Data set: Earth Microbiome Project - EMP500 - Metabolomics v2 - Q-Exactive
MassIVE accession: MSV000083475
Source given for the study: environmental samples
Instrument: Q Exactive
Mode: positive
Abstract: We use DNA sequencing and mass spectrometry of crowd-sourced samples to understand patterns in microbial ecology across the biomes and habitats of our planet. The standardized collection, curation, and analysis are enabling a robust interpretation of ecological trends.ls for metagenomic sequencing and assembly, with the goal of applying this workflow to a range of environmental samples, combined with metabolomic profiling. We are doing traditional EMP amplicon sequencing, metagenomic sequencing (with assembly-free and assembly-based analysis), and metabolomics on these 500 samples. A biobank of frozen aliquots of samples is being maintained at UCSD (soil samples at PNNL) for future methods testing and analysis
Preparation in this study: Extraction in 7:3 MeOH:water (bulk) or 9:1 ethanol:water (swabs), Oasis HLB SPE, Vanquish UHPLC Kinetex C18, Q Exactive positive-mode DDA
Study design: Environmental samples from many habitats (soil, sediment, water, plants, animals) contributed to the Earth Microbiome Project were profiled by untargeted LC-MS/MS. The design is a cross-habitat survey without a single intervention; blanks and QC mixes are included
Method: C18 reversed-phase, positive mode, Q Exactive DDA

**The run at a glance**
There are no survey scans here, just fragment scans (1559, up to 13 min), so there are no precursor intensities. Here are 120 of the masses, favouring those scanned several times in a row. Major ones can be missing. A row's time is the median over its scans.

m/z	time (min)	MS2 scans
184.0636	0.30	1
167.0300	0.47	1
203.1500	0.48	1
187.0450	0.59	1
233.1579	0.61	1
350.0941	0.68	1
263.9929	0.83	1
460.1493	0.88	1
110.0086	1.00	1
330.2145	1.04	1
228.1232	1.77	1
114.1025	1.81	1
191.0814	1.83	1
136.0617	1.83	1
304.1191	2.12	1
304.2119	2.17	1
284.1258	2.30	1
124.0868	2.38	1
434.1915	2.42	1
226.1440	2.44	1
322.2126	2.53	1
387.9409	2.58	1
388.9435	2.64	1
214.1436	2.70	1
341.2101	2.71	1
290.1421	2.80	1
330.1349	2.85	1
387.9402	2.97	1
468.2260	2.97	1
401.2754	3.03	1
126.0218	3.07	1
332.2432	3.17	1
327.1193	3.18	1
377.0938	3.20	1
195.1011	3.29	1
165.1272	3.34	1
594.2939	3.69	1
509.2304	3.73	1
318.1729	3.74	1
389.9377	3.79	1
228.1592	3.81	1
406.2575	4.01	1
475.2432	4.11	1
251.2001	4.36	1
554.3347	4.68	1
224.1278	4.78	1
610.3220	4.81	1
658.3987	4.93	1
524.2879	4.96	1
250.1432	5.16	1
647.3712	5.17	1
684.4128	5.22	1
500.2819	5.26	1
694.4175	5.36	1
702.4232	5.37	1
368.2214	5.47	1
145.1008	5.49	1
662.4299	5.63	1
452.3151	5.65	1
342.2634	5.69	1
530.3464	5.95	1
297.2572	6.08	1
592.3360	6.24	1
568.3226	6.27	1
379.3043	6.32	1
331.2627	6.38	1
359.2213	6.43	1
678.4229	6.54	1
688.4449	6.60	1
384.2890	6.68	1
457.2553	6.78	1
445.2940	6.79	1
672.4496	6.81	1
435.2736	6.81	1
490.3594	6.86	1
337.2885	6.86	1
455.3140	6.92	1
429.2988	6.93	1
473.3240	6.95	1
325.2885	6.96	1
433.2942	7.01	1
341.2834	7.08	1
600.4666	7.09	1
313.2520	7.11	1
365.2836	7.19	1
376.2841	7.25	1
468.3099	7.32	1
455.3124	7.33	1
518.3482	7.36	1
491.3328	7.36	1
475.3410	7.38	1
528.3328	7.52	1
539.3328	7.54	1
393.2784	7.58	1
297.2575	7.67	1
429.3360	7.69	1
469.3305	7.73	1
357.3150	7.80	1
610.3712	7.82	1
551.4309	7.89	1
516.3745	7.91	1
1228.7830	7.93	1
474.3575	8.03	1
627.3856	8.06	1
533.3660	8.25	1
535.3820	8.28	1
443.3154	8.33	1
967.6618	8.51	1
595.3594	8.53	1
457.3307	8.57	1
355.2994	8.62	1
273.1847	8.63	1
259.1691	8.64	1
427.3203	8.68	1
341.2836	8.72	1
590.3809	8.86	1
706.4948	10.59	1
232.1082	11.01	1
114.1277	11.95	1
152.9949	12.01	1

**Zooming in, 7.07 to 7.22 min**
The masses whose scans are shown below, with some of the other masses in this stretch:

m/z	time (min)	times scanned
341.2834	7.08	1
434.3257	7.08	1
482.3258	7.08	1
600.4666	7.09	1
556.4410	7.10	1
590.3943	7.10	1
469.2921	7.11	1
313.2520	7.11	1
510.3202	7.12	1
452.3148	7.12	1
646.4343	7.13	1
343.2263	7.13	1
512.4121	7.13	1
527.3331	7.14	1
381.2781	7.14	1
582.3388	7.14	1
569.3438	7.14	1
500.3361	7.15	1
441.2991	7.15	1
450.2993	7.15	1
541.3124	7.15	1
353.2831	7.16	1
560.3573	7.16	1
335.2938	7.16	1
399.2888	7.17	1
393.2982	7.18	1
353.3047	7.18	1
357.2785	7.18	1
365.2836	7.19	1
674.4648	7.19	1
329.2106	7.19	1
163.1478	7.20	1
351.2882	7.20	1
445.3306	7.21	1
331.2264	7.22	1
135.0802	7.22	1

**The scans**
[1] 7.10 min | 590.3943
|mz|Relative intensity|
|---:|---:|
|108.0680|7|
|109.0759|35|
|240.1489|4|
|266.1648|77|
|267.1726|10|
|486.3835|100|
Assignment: Best ion formula, uncertain: C36H52N3O4+. Estimated probability 0.51.
Annotated peaks: 109.0759 C6H9N2+ | 240.1489 C15H18N3+ | 266.1648 C17H20N3+ | 267.1726 C17H21N3+• | 486.3835 C33H48N3+

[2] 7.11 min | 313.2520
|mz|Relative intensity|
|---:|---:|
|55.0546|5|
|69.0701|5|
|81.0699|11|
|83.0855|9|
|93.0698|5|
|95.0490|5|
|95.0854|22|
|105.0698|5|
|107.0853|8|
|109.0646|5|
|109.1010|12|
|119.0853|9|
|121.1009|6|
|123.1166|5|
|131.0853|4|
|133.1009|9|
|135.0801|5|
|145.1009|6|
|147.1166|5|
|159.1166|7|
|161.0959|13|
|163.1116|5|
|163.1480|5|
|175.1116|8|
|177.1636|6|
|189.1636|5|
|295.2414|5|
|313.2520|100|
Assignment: Composition C22H33O+; not identified further. Estimated probability 0.99.
Annotated peaks: 55.0546 C4H7+ | 69.0701 C5H9+ | 81.0699 C6H9+ | 83.0855 C6H11+ | 93.0698 C7H9+ | 95.0490 C6H7O+ | 95.0854 C7H11+ | 105.0698 C8H9+ | 107.0853 C8H11+ | 109.0646 C7H9O+ | 109.1010 C8H13+ | 119.0853 C9H11+ | 131.0853 C10H11+ | 135.0801 C9H11O+ | 145.1009 C11H13+ | 147.1166 C11H15+ | 159.1166 C12H15+ | 161.0959 C11H13O+ | 163.1116 C11H15O+ | 163.1480 C12H19+ | 175.1116 C12H15O+ | 177.1636 C13H21+ | 189.1636 C14H21+ | 295.2414 C22H31+ (loss of H2O) | 313.2520 precursor

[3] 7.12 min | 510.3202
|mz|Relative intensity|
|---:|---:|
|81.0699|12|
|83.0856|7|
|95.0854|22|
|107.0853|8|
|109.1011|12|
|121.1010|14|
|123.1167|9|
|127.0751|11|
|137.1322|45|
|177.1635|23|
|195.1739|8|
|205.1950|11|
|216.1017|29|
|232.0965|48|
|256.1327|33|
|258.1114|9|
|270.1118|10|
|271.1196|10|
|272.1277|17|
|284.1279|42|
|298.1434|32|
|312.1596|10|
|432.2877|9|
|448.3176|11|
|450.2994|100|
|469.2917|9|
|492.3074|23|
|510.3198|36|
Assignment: Formula only (level 4): ion C31H44NO5+; adduct uncertain.
Annotated peaks: 81.0699 C6H9+ | 83.0856 C6H11+ | 95.0854 C7H11+ | 107.0853 C8H11+ | 109.1011 C8H13+ | 127.0751 C7H11O2+ | 137.1322 C10H17+ | 177.1635 C13H21+ | 195.1739 C13H23O+ | 205.1950 C15H25+ | 216.1017 C13H14NO2+ | 232.0965 C13H14NO3+ | 256.1327 C16H18NO2+ | 258.1114 C15H16NO3+ | 270.1118 C16H16NO3+ | 272.1277 C16H18NO3+ | 284.1279 C17H18NO3+ | 298.1434 C18H20NO3+ | 312.1596 C19H22NO3+ | 432.2877 C29H38NO2+ (loss of C2H6O3) | 450.2994 C29H40NO3+ (loss of C2H4O2) | 510.3198 precursor

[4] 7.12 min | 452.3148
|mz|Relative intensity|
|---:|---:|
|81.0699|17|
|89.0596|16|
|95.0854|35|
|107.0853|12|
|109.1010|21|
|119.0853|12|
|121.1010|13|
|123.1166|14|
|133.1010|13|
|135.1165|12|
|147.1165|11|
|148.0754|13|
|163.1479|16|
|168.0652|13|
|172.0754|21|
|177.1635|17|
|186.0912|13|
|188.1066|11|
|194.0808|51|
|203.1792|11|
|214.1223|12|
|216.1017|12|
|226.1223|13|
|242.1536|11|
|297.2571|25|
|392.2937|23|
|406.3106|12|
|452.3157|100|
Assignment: Composition C29H42NO3+; not identified further. Estimated probability 0.93.
Annotated peaks: 81.0699 C6H9+ | 95.0854 C7H11+ | 107.0853 C8H11+ | 109.1010 C8H13+ | 119.0853 C9H11+ | 147.1165 C11H15+ | 148.0754 C9H10NO+ | 163.1479 C12H19+ | 168.0652 C8H10NO3+ | 172.0754 C11H10NO+ | 177.1635 C13H21+ | 186.0912 C12H12NO+ | 188.1066 C12H14NO+ | 194.0808 C10H12NO3+ | 203.1792 C15H23+ | 214.1223 C14H16NO+ | 216.1017 C13H14NO2+ | 226.1223 C15H16NO+ | 242.1536 C16H20NO+ | 297.2571 C22H33+ | 392.2937 C27H38NO+ (loss of C2H4O2) | 406.3106 C28H40NO+ (loss of CH2O2) | 452.3157 precursor

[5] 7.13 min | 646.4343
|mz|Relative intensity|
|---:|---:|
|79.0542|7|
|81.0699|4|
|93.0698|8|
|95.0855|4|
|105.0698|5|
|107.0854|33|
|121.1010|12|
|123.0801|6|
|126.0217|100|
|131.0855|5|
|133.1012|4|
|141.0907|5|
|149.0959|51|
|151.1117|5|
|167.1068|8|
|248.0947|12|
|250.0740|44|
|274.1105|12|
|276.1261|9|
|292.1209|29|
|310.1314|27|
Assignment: Fragments with one fitting formula: 167.1068 C10H15O2+, 151.1117 C10H15O+, 149.0959 C10H13O+, 141.0907 C8H13O2+, 131.0855 C10H11+, 123.0801 C8H11O+, 107.0854 C8H11+, 93.0698 C7H9+, 79.0542 C6H7+.

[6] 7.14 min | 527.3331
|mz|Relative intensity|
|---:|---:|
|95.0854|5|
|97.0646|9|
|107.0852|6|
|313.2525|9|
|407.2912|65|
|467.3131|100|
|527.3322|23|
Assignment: Likely formula C30H48O6 ([M+Na]+, ion C30H48NaO6+). Estimated probability 0.95.
Annotated peaks: 95.0854 C7H11+ | 97.0646 C6H9O+ | 107.0852 C8H11+ | 313.2525 C22H33O+ | 407.2912 C26H40NaO2+ | 467.3131 C28H44NaO4+ (loss of C2H4O2) | 527.3322 precursor
Structure candidates for C30H48O6 [M+Na]+, most likely first: CC(=O)OCCCC(C)C1CCC2C3CC(OC(C)=O)C4CC(OC(C)=O)CCC4(C)C3CCC12C: 15% | CCOC(=O)CCC(C)C1CCC2C3CC(OC(C)=O)C4CC(OC(C)=O)CCC4(C)C3CCC12C: 12% | CCOC(=O)CCC(C)C1CCC2C3C(OC(C)=O)CC4CC(OC(C)=O)CCC4(C)C3CCC12C: 4% | other: 69%

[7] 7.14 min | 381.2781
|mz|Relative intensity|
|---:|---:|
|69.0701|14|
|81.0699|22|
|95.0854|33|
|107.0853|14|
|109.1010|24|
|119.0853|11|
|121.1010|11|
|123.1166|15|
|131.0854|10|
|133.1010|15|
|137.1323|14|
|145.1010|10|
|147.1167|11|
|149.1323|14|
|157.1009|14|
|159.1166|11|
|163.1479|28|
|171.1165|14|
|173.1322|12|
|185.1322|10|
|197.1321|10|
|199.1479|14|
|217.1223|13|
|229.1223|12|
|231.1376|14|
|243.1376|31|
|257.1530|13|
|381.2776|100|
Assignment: Composition C26H37O2+; not identified further. Estimated probability 0.99.
Annotated peaks: 69.0701 C5H9+ | 81.0699 C6H9+ | 95.0854 C7H11+ | 107.0853 C8H11+ | 109.1010 C8H13+ | 119.0853 C9H11+ | 131.0854 C10H11+ | 137.1323 C10H17+ | 145.1010 C11H13+ | 147.1167 C11H15+ | 149.1323 C11H17+ | 157.1009 C12H13+ | 159.1166 C12H15+ | 163.1479 C12H19+ | 171.1165 C13H15+ | 173.1322 C13H17+ | 185.1322 C14H17+ | 197.1321 C15H17+ | 199.1479 C15H19+ | 217.1223 C14H17O2+ | 229.1223 C15H17O2+ | 231.1376 C15H19O2+ | 243.1376 C16H19O2+ | 257.1530 C17H21O2+ | 381.2776 precursor

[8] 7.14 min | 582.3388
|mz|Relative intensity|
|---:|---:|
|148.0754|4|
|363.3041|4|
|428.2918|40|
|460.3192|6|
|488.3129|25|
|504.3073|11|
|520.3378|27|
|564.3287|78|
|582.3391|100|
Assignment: Likely formula C32H49NO7 ([M+Na]+, ion C32H49NNaO7+). This ion alone may not settle the call. Estimated probability 0.91.
Annotated peaks: 148.0754 C9H10NO+ | 363.3041 C27H39+ | 428.2918 C28H39NNaO+ | 488.3129 C30H43NNaO3+ (loss of C2H6O4) | 504.3073 C30H43NNaO4+ (loss of C2H6O3) | 520.3378 C31H47NNaO4+ (loss of CH2O3) | 564.3287 C32H47NNaO6+ (loss of H2O) | 582.3391 precursor

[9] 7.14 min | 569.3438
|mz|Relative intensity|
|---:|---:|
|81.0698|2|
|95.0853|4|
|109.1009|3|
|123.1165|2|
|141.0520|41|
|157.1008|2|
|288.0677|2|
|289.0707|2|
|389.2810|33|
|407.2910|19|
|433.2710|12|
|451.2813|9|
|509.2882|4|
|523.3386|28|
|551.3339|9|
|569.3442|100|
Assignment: Likely formula C32H50O7 ([M+Na]+, ion C32H50NaO7+). Estimated probability 0.99.
Annotated peaks: 81.0698 C6H9+ | 95.0853 C7H11+ | 109.1009 C8H13+ | 141.0520 C5H10NaO3+ | 157.1008 C12H13+ | 289.0707 C15H13O6+ | 389.2810 C26H38NaO+ | 407.2910 C26H40NaO2+ | 433.2710 C27H38NaO3+ | 451.2813 C27H40NaO4+ | 509.2882 C29H42NaO6+ (loss of C3H8O) | 523.3386 C31H48NaO5+ (loss of CH2O2) | 551.3339 C32H48NaO6+ (loss of H2O) | 569.3442 precursor

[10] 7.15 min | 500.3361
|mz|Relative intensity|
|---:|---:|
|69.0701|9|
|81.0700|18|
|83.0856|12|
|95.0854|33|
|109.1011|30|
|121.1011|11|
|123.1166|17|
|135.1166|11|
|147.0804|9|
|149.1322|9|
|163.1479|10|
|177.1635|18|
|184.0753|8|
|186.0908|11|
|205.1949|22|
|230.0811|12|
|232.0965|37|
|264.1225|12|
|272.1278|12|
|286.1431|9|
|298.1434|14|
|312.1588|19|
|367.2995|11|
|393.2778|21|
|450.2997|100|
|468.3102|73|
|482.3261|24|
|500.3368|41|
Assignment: Composition C30H46NO5+; not identified further. Estimated probability 0.99.
Annotated peaks: 69.0701 C5H9+ | 81.0700 C6H9+ | 83.0856 C6H11+ | 95.0854 C7H11+ | 109.1011 C8H13+ | 147.0804 C10H11O+ | 149.1322 C11H17+ | 163.1479 C12H19+ | 177.1635 C13H21+ | 184.0753 C12H10NO+ | 186.0908 C12H12NO+ | 205.1949 C15H25+ | 230.0811 C13H12NO3+ | 232.0965 C13H14NO3+ | 264.1225 C14H18NO4+ | 272.1278 C16H18NO3+ | 286.1431 C17H20NO3+ | 298.1434 C18H20NO3+ | 312.1588 C19H22NO3+ | 367.2995 C26H39O+ | 393.2778 C27H37O2+ | 450.2997 C29H40NO3+ | 468.3102 C29H42NO4+ (loss of CH4O) | 482.3261 C30H44NO4+ (loss of H2O) | 500.3368 precursor

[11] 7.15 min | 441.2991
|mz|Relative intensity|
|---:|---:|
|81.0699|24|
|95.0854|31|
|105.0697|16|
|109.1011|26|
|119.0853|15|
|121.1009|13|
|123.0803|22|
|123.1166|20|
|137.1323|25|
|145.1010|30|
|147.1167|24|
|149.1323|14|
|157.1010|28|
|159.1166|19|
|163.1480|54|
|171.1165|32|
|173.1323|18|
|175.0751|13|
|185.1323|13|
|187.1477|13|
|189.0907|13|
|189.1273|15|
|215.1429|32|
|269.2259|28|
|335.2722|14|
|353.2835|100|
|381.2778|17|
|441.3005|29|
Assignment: Composition C28H41O4+; not identified further. Estimated probability 0.98.
Annotated peaks: 81.0699 C6H9+ | 95.0854 C7H11+ | 105.0697 C8H9+ | 109.1011 C8H13+ | 119.0853 C9H11+ | 123.0803 C8H11O+ | 137.1323 C10H17+ | 145.1010 C11H13+ | 147.1167 C11H15+ | 149.1323 C11H17+ | 157.1010 C12H13+ | 159.1166 C12H15+ | 163.1480 C12H19+ | 171.1165 C13H15+ | 173.1323 C13H17+ | 175.0751 C11H11O2+ | 185.1323 C14H17+ | 187.1477 C14H19+ | 189.0907 C12H13O2+ | 189.1273 C13H17O+ | 215.1429 C15H19O+ | 269.2259 C20H29+ | 335.2722 C25H35+ | 353.2835 C25H37O+ (loss of C3H4O3) | 381.2778 C26H37O2+ (loss of C2H4O2) | 441.3005 precursor

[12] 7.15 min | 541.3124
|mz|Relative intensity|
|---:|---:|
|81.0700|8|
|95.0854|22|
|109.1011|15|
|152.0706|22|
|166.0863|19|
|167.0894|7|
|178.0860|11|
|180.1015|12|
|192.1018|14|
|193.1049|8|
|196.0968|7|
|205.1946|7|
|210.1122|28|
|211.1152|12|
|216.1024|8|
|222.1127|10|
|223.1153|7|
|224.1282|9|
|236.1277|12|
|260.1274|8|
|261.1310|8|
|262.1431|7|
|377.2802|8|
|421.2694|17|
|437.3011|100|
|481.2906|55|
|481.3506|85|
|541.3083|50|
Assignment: Mass differences fit C2H4O2 to 481.2906. Fragments with one fitting formula: 166.0863 C9H12NO2+, 152.0706 C8H10NO2+, 109.1011 C8H13+, 95.0854 C7H11+, 81.0700 C6H9+.

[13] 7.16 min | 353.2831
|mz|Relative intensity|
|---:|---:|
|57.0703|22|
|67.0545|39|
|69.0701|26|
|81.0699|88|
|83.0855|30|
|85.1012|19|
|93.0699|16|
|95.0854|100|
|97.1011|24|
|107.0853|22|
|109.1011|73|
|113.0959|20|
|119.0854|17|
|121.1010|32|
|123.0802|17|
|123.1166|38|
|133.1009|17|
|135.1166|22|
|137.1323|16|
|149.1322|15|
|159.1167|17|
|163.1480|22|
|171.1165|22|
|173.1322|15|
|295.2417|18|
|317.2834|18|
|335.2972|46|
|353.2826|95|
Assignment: Best ion formula, uncertain: C25H37O+. Estimated probability 0.61.
Annotated peaks: 57.0703 C4H9+ | 67.0545 C5H7+ | 69.0701 C5H9+ | 81.0699 C6H9+ | 83.0855 C6H11+ | 85.1012 C6H13+ | 93.0699 C7H9+ | 95.0854 C7H11+ | 97.1011 C7H13+ | 107.0853 C8H11+ | 109.1011 C8H13+ | 113.0959 C7H13O+ | 119.0854 C9H11+ | 123.0802 C8H11O+ | 137.1323 C10H17+ | 149.1322 C11H17+ | 159.1167 C12H15+ | 163.1480 C12H19+ | 171.1165 C13H15+ | 173.1322 C13H17+ | 295.2417 C22H31+ (loss of C3H6O) | 353.2826 precursor

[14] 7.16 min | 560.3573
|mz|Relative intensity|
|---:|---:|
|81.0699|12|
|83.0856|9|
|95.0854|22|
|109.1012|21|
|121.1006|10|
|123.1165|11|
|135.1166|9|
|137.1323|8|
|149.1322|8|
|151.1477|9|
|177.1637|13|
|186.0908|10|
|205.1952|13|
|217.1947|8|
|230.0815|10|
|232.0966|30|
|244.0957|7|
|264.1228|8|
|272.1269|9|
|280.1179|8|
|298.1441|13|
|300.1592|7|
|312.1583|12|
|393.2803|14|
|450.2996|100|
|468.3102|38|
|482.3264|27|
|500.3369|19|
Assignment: Comes out with scan 8, and the two masses fit one molecule, C32H49NO7, as [M+Na]+ there and [M+H]+ here. That would make the ion C32H50NO7+.
Annotated peaks: 81.0699 C6H9+ | 83.0856 C6H11+ | 95.0854 C7H11+ | 109.1012 C8H13+ | 137.1323 C10H17+ | 149.1322 C11H17+ | 151.1477 C11H19+ | 177.1637 C13H21+ | 186.0908 C12H12NO+ | 205.1952 C15H25+ | 217.1947 C16H25+ | 230.0815 C13H12NO3+ | 232.0966 C13H14NO3+ | 244.0957 C14H14NO3+ | 264.1228 C14H18NO4+ | 272.1269 C16H18NO3+ | 280.1179 C14H18NO5+ | 298.1441 C18H20NO3+ | 300.1592 C18H22NO3+ | 312.1583 C19H22NO3+ | 450.2996 C29H40NO3+ | 468.3102 C29H42NO4+ (loss of C3H8O3) | 482.3264 C30H44NO4+ (loss of C2H6O3) | 500.3369 C30H46NO5+ (loss of C2H4O2)

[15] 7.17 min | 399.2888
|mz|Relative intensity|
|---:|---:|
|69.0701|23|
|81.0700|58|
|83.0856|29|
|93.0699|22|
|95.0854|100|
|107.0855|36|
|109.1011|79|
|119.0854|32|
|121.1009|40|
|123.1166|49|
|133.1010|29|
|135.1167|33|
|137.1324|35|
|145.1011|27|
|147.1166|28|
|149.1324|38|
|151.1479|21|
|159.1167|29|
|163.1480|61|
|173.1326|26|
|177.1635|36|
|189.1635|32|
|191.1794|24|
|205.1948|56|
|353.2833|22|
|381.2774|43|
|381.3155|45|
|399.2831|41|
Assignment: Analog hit: enoxolone | CC1(C(=O)O)CCC2(C)CCC3(C)C(=CC(=O)C4C5(C)CCC(O)C(C)(C)C5CCC43C)C2C1 | [M+H-H2O]+ | delta -54.0470 | -C4H6. Ion formula C26H39O3+. The link is tentative.
Annotated peaks: 69.0701 C5H9+ | 81.0700 C6H9+ | 83.0856 C6H11+ | 93.0699 C7H9+ | 95.0854 C7H11+ | 107.0855 C8H11+ | 109.1011 C8H13+ | 119.0854 C9H11+ | 145.1011 C11H13+ | 147.1166 C11H15+ | 149.1324 C11H17+ | 159.1167 C12H15+ | 163.1480 C12H19+ | 173.1326 C13H17+ | 189.1635 C14H21+ | 353.2833 C25H37O+ (loss of CH2O2) | 381.2774 C26H37O2+ (loss of H2O)

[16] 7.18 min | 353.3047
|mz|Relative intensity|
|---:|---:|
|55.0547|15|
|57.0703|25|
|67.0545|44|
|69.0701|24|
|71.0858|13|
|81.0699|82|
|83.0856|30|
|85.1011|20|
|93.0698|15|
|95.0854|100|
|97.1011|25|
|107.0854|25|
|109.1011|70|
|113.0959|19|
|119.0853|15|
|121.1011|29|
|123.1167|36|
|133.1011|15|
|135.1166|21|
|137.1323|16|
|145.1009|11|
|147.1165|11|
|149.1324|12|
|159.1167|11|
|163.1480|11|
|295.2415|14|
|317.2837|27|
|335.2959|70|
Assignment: Level 3: related to FA 18:1, with +C4H6O (+70.0419 Da). Likely C22H40O3, observed as [M+H]+. The link is tentative.
Annotated peaks: 55.0547 C4H7+ | 57.0703 C4H9+ | 67.0545 C5H7+ | 69.0701 C5H9+ | 71.0858 C5H11+ | 81.0699 C6H9+ | 83.0856 C6H11+ | 85.1011 C6H13+ | 93.0698 C7H9+ | 95.0854 C7H11+ | 97.1011 C7H13+ | 107.0854 C8H11+ | 109.1011 C8H13+ | 113.0959 C7H13O+ | 119.0853 C9H11+ | 137.1323 C10H17+ | 147.1165 C11H15+ | 149.1324 C11H17+ | 163.1480 C12H19+ | 317.2837 C22H37O+ (loss of 2 H2O)

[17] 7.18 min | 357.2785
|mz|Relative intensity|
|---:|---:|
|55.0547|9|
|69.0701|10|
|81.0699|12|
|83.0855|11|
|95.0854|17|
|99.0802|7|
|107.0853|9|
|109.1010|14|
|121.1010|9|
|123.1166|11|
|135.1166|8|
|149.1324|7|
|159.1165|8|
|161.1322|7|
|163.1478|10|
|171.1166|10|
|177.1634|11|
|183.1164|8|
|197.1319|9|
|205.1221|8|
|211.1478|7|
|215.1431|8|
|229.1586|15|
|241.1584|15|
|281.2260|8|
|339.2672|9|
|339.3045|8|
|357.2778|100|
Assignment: Composition C24H37O2+; not identified further. Estimated probability 1.00.
Annotated peaks: 55.0547 C4H7+ | 69.0701 C5H9+ | 81.0699 C6H9+ | 83.0855 C6H11+ | 95.0854 C7H11+ | 99.0802 C6H11O+ | 107.0853 C8H11+ | 109.1010 C8H13+ | 149.1324 C11H17+ | 159.1165 C12H15+ | 161.1322 C12H17+ | 163.1478 C12H19+ | 171.1166 C13H15+ | 177.1634 C13H21+ | 183.1164 C14H15+ | 197.1319 C15H17+ | 205.1221 C13H17O2+ | 211.1478 C16H19+ | 215.1431 C15H19O+ | 229.1586 C16H21O+ | 241.1584 C17H21O+ | 281.2260 C21H29+ (loss of C3H8O2) | 339.2672 C24H35O+ (loss of H2O) | 357.2778 precursor

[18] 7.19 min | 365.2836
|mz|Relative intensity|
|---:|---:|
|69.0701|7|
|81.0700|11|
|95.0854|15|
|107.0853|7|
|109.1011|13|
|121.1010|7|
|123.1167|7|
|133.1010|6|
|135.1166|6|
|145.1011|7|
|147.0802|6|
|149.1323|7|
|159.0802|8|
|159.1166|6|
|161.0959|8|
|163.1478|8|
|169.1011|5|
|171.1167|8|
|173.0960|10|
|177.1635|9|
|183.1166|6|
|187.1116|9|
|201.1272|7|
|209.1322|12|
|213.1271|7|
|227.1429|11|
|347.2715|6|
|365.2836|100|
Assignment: Composition C26H37O+; not identified further. May be an in-source fragment. Estimated probability 0.98.
Annotated peaks: 69.0701 C5H9+ | 81.0700 C6H9+ | 95.0854 C7H11+ | 107.0853 C8H11+ | 109.1011 C8H13+ | 145.1011 C11H13+ | 147.0802 C10H11O+ | 149.1323 C11H17+ | 159.0802 C11H11O+ | 159.1166 C12H15+ | 161.0959 C11H13O+ | 163.1478 C12H19+ | 169.1011 C13H13+ | 171.1167 C13H15+ | 173.0960 C12H13O+ | 177.1635 C13H21+ | 183.1166 C14H15+ | 187.1116 C13H15O+ | 201.1272 C14H17O+ | 209.1322 C16H17+ | 213.1271 C15H17O+ | 227.1429 C16H19O+ | 347.2715 C26H35+ (loss of H2O) | 365.2836 precursor

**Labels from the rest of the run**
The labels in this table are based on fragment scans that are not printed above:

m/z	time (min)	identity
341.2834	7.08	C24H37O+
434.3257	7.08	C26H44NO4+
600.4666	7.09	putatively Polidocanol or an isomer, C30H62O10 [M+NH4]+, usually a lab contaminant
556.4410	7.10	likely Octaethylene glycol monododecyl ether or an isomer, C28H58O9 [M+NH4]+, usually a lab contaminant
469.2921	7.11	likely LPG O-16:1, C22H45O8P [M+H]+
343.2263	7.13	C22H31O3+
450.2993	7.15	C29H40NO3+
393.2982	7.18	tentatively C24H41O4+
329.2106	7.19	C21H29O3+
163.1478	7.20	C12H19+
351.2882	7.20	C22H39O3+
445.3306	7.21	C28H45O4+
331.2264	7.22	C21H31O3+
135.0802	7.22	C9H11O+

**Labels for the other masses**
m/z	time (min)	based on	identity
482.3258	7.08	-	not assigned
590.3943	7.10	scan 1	tentatively C36H52N3O4+
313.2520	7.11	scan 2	C22H33O+
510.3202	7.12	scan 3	C31H44NO5+
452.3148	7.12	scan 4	C29H42NO3+
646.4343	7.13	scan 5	not assigned
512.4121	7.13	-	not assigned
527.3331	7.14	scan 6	probably C30H48O6 [M+Na]+
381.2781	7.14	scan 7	C26H37O2+
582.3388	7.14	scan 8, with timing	probably [M+Na]+ of the molecule that gives 560.3573 (C32H49NO7)
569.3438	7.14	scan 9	probably C32H50O7 [M+Na]+
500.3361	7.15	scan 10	C30H46NO5+
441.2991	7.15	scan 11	C28H41O4+
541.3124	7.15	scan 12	not assigned
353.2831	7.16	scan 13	tentatively C25H37O+
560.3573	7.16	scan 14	probably C32H49NO7 [M+H]+
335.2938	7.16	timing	probably [M+H-H2O]+ of the molecule that gives 353.3047 (C22H40O3)
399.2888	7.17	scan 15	C26H39O3+
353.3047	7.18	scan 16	probably C22H40O3 [M+H]+
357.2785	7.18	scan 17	C24H37O2+
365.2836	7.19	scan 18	C26H37O+
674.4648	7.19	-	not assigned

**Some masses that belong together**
- At 7.16 min, 2 masses probably come from one molecule, C32H49NO7: 560.3573 [M+H]+ and 582.3388 [M+Na]+.
- At 7.18 min, 2 masses probably come from one molecule, C22H40O3: 353.3047 [M+H]+ and 335.2938 [M+H-H2O]+.